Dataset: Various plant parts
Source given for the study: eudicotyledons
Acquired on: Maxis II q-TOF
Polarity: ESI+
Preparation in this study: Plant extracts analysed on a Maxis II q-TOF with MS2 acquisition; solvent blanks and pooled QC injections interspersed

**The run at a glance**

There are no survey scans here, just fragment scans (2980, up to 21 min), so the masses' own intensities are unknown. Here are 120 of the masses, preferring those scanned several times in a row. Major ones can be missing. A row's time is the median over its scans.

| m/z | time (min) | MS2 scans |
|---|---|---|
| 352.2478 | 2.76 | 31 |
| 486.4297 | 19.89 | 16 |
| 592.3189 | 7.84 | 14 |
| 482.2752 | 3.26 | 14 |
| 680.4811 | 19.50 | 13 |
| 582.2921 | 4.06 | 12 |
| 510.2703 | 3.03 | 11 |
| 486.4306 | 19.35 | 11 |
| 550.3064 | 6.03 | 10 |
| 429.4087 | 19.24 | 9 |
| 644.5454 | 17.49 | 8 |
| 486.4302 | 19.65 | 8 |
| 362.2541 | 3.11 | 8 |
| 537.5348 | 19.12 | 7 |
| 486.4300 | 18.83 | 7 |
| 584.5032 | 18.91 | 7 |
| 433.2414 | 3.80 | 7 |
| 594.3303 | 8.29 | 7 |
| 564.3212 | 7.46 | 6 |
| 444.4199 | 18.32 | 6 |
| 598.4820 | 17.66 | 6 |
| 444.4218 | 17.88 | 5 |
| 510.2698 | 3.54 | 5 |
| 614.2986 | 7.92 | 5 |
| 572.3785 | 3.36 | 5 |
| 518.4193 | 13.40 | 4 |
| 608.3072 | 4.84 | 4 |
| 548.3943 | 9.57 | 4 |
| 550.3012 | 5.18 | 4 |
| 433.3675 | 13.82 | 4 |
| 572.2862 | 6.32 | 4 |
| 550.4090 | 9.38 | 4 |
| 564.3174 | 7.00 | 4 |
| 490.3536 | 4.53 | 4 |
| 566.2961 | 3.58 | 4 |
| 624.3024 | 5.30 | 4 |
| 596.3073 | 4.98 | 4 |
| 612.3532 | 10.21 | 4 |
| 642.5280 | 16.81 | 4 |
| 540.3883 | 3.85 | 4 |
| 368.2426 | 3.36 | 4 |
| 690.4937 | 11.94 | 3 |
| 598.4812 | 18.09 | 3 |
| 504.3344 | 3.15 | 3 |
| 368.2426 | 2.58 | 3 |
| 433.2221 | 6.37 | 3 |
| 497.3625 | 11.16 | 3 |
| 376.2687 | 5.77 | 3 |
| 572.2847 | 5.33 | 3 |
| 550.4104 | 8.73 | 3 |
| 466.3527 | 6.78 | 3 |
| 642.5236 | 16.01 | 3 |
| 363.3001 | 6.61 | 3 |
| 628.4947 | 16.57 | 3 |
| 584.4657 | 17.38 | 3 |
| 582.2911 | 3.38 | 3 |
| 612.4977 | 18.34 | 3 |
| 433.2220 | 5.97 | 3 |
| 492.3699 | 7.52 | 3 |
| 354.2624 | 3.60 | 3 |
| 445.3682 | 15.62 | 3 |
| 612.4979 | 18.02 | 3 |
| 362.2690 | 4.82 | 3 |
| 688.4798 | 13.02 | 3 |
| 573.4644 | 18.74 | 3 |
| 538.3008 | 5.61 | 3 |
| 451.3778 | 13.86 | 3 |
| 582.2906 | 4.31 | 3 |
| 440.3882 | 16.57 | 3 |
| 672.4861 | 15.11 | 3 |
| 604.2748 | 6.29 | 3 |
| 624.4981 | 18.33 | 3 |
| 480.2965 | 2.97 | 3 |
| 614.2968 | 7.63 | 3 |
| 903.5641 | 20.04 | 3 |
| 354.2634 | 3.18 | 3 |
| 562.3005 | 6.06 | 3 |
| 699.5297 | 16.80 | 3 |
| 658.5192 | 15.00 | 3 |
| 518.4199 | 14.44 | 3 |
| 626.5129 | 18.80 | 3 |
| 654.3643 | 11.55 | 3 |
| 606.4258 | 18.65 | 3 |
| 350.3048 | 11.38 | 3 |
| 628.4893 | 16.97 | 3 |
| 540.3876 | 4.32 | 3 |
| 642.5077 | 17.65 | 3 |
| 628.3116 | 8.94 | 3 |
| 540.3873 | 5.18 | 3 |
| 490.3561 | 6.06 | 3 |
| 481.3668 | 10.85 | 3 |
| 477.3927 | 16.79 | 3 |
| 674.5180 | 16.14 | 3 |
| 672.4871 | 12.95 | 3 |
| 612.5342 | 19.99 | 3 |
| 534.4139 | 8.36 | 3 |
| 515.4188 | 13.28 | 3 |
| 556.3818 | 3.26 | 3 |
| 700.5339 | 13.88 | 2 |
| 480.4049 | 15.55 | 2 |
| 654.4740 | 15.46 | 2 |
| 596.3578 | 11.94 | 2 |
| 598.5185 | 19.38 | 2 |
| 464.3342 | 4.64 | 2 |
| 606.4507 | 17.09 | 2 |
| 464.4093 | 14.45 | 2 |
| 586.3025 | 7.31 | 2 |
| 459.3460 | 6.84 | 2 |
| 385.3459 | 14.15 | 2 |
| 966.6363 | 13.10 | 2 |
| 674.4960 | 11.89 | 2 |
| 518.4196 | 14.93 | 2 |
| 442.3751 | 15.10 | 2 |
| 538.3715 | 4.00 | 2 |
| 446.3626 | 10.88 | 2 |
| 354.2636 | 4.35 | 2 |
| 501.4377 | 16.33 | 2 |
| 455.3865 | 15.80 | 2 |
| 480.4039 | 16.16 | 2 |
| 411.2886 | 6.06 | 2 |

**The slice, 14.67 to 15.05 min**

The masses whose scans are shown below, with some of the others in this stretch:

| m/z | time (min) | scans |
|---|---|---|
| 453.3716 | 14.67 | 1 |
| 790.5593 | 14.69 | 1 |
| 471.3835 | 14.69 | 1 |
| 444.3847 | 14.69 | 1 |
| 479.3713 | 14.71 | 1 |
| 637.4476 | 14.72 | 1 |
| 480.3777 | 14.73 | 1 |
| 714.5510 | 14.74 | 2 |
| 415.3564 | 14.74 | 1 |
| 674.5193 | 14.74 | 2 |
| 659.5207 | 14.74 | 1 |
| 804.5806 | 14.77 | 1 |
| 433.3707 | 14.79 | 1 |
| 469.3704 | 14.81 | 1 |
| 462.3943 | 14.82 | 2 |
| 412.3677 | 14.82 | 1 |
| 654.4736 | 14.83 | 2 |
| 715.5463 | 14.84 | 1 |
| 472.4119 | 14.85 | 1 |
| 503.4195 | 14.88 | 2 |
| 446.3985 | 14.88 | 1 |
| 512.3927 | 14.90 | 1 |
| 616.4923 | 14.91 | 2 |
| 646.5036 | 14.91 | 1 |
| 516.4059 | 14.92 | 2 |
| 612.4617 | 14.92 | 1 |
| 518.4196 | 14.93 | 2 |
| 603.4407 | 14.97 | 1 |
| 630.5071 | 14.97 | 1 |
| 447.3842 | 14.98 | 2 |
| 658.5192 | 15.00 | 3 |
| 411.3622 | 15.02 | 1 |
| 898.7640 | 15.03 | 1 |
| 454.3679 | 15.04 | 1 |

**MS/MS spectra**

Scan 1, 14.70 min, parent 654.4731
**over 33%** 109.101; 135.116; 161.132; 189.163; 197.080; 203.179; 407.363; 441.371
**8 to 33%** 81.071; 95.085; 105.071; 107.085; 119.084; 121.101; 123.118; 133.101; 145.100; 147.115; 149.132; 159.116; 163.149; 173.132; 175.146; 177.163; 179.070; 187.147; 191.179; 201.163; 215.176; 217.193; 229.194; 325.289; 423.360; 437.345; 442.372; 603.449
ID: Ion C40H64NO6+, likely [M+NH4]+ of C40H60O6; structure open.
Assigned peaks: 81.071 = C6H9+; 95.085 = C7H11+; 105.071 = C8H9+; 107.085 = C8H11+; 109.101 = C8H13+; 119.084 = C9H11+; 133.101 = C10H13+; 145.100 = C11H13+; 147.115 = C11H15+; 159.116 = C12H15+; 173.132 = C13H17+; 175.146 = C13H19+; 177.163 = C13H21+; 179.070 = C10H11O3+; 187.147 = C14H19+; 197.080 = C10H13O4+; 201.163 = C15H21+; 215.176 = C16H23+; 217.193 = C16H25+; 229.194 = C17H25+; 325.289 = C24H37+; 407.363 = C30H47+; 423.360 = C30H47O+; 437.345 = C30H45O2+; 441.371 = C30H49O2+

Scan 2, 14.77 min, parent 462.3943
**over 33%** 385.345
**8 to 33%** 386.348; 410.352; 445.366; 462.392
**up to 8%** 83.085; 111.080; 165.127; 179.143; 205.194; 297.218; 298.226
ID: Ion C29H52NO3+, likely [M+NH4]+ of C29H48O3; structure open.
Assigned peaks: 111.080 = C7H11O+; 165.127 = C11H17O+; 205.194 = C15H25+; 385.345 = C27H45O+ loss of C2H7NO2; 445.366 = C29H49O3+ loss of NH3; 462.392 = C29H52NO3+ precursor

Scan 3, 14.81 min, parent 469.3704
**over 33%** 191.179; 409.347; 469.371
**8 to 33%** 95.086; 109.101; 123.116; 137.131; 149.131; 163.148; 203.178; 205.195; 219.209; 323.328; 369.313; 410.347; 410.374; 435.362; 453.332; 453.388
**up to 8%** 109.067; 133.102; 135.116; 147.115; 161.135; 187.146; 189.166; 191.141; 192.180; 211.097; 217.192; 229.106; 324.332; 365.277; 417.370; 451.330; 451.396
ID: Tentative composition C31H49O3+.
Assigned peaks: 95.086 = C7H11+; 109.101 = C8H13+; 133.102 = C10H13+; 137.131 = C10H17+; 147.115 = C11H15+; 187.146 = C14H19+; 191.141 = C13H19O+; 205.195 = C15H25+; 219.209 = C16H27+; 323.328 = C22H43O+; 369.313 = C26H41O+; 409.347 = C29H45O+ loss of C2H4O2; 453.332 = C30H45O3+ loss of CH4; 469.371 = C31H49O3+ precursor

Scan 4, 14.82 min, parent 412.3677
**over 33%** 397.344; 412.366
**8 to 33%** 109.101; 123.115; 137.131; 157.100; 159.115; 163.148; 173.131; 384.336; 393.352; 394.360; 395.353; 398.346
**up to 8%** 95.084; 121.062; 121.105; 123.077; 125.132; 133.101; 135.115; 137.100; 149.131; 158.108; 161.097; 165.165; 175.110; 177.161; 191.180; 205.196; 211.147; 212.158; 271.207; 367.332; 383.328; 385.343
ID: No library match. No confident formula. Losses from the precursor: H2O to 394.360, C2H4 to 384.336. By mass alone: 165.165 C12H21+, 125.132 C9H17+.

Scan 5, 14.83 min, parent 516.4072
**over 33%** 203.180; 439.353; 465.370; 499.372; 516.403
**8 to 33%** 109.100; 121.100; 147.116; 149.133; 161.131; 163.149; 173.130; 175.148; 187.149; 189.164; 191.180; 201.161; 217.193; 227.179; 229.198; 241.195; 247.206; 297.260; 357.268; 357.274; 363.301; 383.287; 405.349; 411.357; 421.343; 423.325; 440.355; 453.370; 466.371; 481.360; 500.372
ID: Tentative composition C32H54NO4+.
Chance of each structure for C32H50O4 [M+NH4]+: 2a-Acetoxy-3,22-stictandione, CC(=O)OC1CC2(C)C(CCC3(C)C2CCC2C4(C)CCC(C)(C)C(=O)C4CCC23C)C(C)(C)C1=O (0.13); none of these (0.87)
Assigned peaks: 109.100 = C8H13+; 147.116 = C11H15+; 173.130 = C13H17+; 175.148 = C13H19+; 187.149 = C14H19+; 217.193 = C16H25+; 227.179 = C17H23+; 241.195 = C18H25+; 247.206 = C17H27O+; 297.260 = C22H33+; 357.274 = C24H37O2+; 405.349 = C30H45+; 411.357 = C29H47O+; 421.343 = C30H45O+; 423.325 = C29H43O2+; 439.353 = C30H47O2+ loss of C2H7NO2; 453.370 = C31H49O2+ loss of CH5NO2; 499.372 = C32H51O4+ loss of NH3; 500.372 = C31H50NO4+ loss of CH4; 516.403 = C32H54NO4+ precursor

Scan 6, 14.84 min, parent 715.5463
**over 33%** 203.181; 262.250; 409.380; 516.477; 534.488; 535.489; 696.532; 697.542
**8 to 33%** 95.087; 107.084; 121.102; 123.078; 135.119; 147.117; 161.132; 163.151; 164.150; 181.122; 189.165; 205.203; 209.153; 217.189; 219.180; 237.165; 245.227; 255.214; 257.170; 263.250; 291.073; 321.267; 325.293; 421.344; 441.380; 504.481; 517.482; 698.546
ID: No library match. No confident formula. By mass alone: 95.087 C7H11+.

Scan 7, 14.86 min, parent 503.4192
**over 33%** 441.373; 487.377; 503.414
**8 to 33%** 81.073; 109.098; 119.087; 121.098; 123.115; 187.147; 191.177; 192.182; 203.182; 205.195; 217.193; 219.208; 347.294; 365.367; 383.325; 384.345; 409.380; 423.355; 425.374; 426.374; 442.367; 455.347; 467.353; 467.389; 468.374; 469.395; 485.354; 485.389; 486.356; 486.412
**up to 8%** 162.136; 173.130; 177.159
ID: Tentative composition C31H55N2O3+. A better scan would help confirm this.
Assigned peaks: 119.087 = C9H11+; 173.130 = C13H17+; 177.159 = C8H21N2O2+; 187.147 = C14H19+; 205.195 = C15H25+; 347.294 = C23H39O2+; 383.325 = C22H43N2O3+; 384.345 = C23H46NO3+; 423.355 = C25H47N2O3+ loss of C6H8; 425.374 = C25H49N2O3+ loss of C6H6; 426.374 = C29H48NO+ loss of C2H7NO2; 441.373 = C30H49O2+ loss of CH6N2O; 442.367 = C29H48NO2+ loss of C2H7NO; 503.414 = C31H55N2O3+ precursor

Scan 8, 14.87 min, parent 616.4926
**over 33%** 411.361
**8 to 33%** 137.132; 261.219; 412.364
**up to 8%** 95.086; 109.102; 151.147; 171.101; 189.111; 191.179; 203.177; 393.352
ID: Ion C38H66NO5+, likely [M+NH4]+ of C38H62O5; structure open.
Assigned peaks: 137.132 = C10H17+; 151.147 = C11H19+; 189.111 = C9H17O4+; 261.219 = C18H29O+; 393.352 = C29H45+; 411.361 = C29H47O+

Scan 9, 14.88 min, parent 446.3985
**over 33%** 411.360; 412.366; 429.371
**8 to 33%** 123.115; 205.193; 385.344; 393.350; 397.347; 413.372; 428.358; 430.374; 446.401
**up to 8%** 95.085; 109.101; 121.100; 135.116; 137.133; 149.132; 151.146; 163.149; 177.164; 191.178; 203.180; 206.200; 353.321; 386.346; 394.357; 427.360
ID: Composition C29H52NO2+; not identified further.
Assigned peaks: 95.085 = C7H11+; 109.101 = C8H13+; 151.146 = C11H19+; 205.193 = C15H25+; 353.321 = C26H41+; 385.344 = C27H45O+ loss of C2H7NO; 393.350 = C29H45+ loss of 2 H2O + NH3; 397.347 = C28H45O+; 411.360 = C29H47O+ loss of H2O + NH3; 429.371 = C29H49O2+ loss of NH3; 446.401 = C29H52NO2+ precursor

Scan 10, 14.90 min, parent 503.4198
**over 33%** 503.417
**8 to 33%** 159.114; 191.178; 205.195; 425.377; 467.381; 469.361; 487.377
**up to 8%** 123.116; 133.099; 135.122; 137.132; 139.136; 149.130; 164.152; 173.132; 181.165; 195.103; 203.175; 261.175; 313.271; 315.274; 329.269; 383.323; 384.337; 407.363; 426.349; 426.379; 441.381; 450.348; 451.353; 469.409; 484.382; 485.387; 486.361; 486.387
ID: Tentative composition C31H55N2O3+. A better scan would help confirm this.
Assigned peaks: 137.132 = C10H17+; 159.114 = C7H15N2O2+; 173.132 = C13H17+; 195.103 = C11H15O3+; 205.195 = C15H25+; 313.271 = C19H37O3+; 383.323 = C22H43N2O3+; 441.381 = C29H49N2O+ loss of C2H6O2; 503.417 = C31H55N2O3+ precursor

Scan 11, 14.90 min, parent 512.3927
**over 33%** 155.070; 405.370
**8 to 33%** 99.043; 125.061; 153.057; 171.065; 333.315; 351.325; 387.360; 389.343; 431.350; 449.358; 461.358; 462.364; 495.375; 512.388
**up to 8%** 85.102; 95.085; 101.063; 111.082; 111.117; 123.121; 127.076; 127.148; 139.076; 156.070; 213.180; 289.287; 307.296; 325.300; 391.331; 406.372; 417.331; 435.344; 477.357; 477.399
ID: Ion C29H54NO6+, likely [M+NH4]+ of C29H50O6; structure open.
Assigned peaks: 85.102 = C6H13+; 95.085 = C7H11+; 99.043 = C5H7O2+; 111.117 = C8H15+; 125.061 = C7H9O2+; 127.076 = C7H11O2+; 127.148 = C9H19+; 139.076 = C8H11O2+; 155.070 = C8H11O3+; 171.065 = C8H11O4+; 289.287 = C21H37+; 307.296 = C21H39O+; 333.315 = C23H41O+; 351.325 = C23H43O2+; 387.360 = C27H47O+; 389.343 = C26H45O2+; 405.370 = C27H49O2+; 417.331 = C27H45O3+; 431.350 = C28H47O3+; 435.344 = C27H47O4+ loss of C2H7NO2; 449.358 = C28H49O4+ loss of CH5NO2; 477.357 = C29H49O5+ loss of H2O + NH3; 512.388 = C29H54NO6+ precursor

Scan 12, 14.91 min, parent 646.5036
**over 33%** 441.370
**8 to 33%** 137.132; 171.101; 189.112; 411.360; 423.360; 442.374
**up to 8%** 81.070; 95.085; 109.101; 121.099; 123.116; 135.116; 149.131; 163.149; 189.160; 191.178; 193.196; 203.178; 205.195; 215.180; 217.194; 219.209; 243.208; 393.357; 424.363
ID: Tentative composition C39H68NO6+.
Assigned peaks: 95.085 = C7H11+; 109.101 = C8H13+; 137.132 = C10H17+; 171.101 = C9H15O3+; 189.112 = C9H17O4+; 205.195 = C15H25+; 215.180 = C16H23+; 217.194 = C16H25+; 411.360 = C29H47O+; 423.360 = C30H47O+; 441.370 = C30H49O2+

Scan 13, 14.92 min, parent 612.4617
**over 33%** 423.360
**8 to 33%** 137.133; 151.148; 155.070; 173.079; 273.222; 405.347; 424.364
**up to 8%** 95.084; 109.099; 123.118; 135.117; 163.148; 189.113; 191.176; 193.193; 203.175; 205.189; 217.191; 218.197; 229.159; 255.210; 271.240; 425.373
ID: Tentative composition C38H62NO5+.
Assigned peaks: 95.084 = C7H11+; 109.099 = C8H13+; 137.133 = C10H17+; 151.148 = C11H19+; 155.070 = C8H11O3+; 173.079 = C8H13O4+; 193.193 = C14H25+; 255.210 = C19H27+; 273.222 = C19H29O+; 405.347 = C30H45+; 423.360 = C30H47O+; 425.373 = C30H49O+

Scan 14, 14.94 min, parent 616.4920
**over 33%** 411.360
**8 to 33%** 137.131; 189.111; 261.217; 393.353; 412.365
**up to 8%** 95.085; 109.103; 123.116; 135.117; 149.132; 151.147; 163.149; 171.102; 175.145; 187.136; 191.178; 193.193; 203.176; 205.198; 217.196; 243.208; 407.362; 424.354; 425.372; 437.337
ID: Ion C38H66NO5+, likely [M+NH4]+ of C38H62O5; structure open.
Assigned peaks: 95.085 = C7H11+; 137.131 = C10H17+; 171.102 = C9H15O3+; 189.111 = C9H17O4+; 243.208 = C18H27+; 393.353 = C29H45+; 407.362 = C30H47+; 411.360 = C29H47O+; 424.354 = C29H46NO+; 425.372 = C30H49O+

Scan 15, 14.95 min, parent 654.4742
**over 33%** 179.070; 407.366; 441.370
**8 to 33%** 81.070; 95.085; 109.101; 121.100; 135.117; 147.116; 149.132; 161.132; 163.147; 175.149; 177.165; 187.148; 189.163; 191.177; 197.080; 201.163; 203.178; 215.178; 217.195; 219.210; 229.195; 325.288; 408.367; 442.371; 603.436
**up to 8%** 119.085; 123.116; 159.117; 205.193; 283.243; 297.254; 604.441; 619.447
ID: Ion C40H64NO6+, likely [M+NH4]+ of C40H60O6; structure open.
Assigned peaks: 81.070 = C6H9+; 95.085 = C7H11+; 109.101 = C8H13+; 119.085 = C9H11+; 147.116 = C11H15+; 159.117 = C12H15+; 175.149 = C13H19+; 177.165 = C13H21+; 179.070 = C10H11O3+; 187.148 = C14H19+; 197.080 = C10H13O4+; 201.163 = C15H21+; 205.193 = C15H25+; 215.178 = C16H23+; 217.195 = C16H25+; 219.210 = C16H27+; 229.195 = C17H25+; 283.243 = C21H31+; 297.254 = C22H33+; 325.288 = C24H37+; 407.366 = C30H47+; 441.370 = C30H49O2+

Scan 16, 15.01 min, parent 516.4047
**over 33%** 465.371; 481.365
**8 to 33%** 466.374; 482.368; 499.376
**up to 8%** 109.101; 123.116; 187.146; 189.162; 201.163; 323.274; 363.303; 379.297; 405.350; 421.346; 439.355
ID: Tentative composition C32H54NO4+.

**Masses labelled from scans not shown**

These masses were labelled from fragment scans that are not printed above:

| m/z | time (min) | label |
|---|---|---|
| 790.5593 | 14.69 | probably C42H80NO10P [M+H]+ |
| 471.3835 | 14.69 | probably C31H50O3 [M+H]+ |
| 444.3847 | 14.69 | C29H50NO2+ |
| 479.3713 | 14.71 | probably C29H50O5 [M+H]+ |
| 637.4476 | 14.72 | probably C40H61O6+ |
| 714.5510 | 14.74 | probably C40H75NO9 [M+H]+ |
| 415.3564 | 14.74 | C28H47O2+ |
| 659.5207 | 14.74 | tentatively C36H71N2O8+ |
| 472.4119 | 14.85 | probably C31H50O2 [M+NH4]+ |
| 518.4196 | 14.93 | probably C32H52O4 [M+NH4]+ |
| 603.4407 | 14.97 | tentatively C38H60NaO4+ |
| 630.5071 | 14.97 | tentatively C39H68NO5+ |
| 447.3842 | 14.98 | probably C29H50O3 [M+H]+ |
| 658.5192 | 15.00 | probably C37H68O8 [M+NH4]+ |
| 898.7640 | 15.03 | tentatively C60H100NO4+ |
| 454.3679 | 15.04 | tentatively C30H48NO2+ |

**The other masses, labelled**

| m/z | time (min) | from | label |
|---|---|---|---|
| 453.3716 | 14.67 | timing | probably [M+H-H2O]+ of the molecule that gives 471.3835 (C31H50O3) |
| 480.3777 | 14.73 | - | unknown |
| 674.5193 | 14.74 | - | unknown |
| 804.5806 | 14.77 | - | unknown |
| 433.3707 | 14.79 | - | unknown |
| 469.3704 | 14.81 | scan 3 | tentatively C31H49O3+ |
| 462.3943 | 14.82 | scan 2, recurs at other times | probably C29H48O3 [M+NH4]+ (perhaps background, or a peak's tail) |
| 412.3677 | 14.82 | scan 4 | unknown |
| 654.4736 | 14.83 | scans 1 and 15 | probably C40H60O6 [M+NH4]+ |
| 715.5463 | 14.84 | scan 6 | unknown |
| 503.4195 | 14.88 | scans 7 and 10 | tentatively C31H55N2O3+ |
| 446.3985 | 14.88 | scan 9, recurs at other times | C29H52NO2+ (perhaps background, or a peak's tail) |
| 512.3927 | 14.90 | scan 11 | probably C29H50O6 [M+NH4]+ |
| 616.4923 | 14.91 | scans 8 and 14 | probably C38H62O5 [M+NH4]+ |
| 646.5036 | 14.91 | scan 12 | tentatively C39H68NO6+ |
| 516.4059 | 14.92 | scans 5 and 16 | tentatively C32H54NO4+ |
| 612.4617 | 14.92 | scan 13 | tentatively C38H62NO5+ |
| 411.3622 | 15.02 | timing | probably [M+H-2H2O]+ of the molecule that gives 447.3842 (C29H50O3) |

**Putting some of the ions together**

- At 14.69 min, 2 masses probably come from one molecule, C31H50O3: 471.3835 [M+H]+ and 453.3716 [M+H-H2O]+.
- At 14.98 min, 2 masses probably come from one molecule, C29H50O3: 447.3842 [M+H]+ and 411.3622 [M+H-2H2O]+.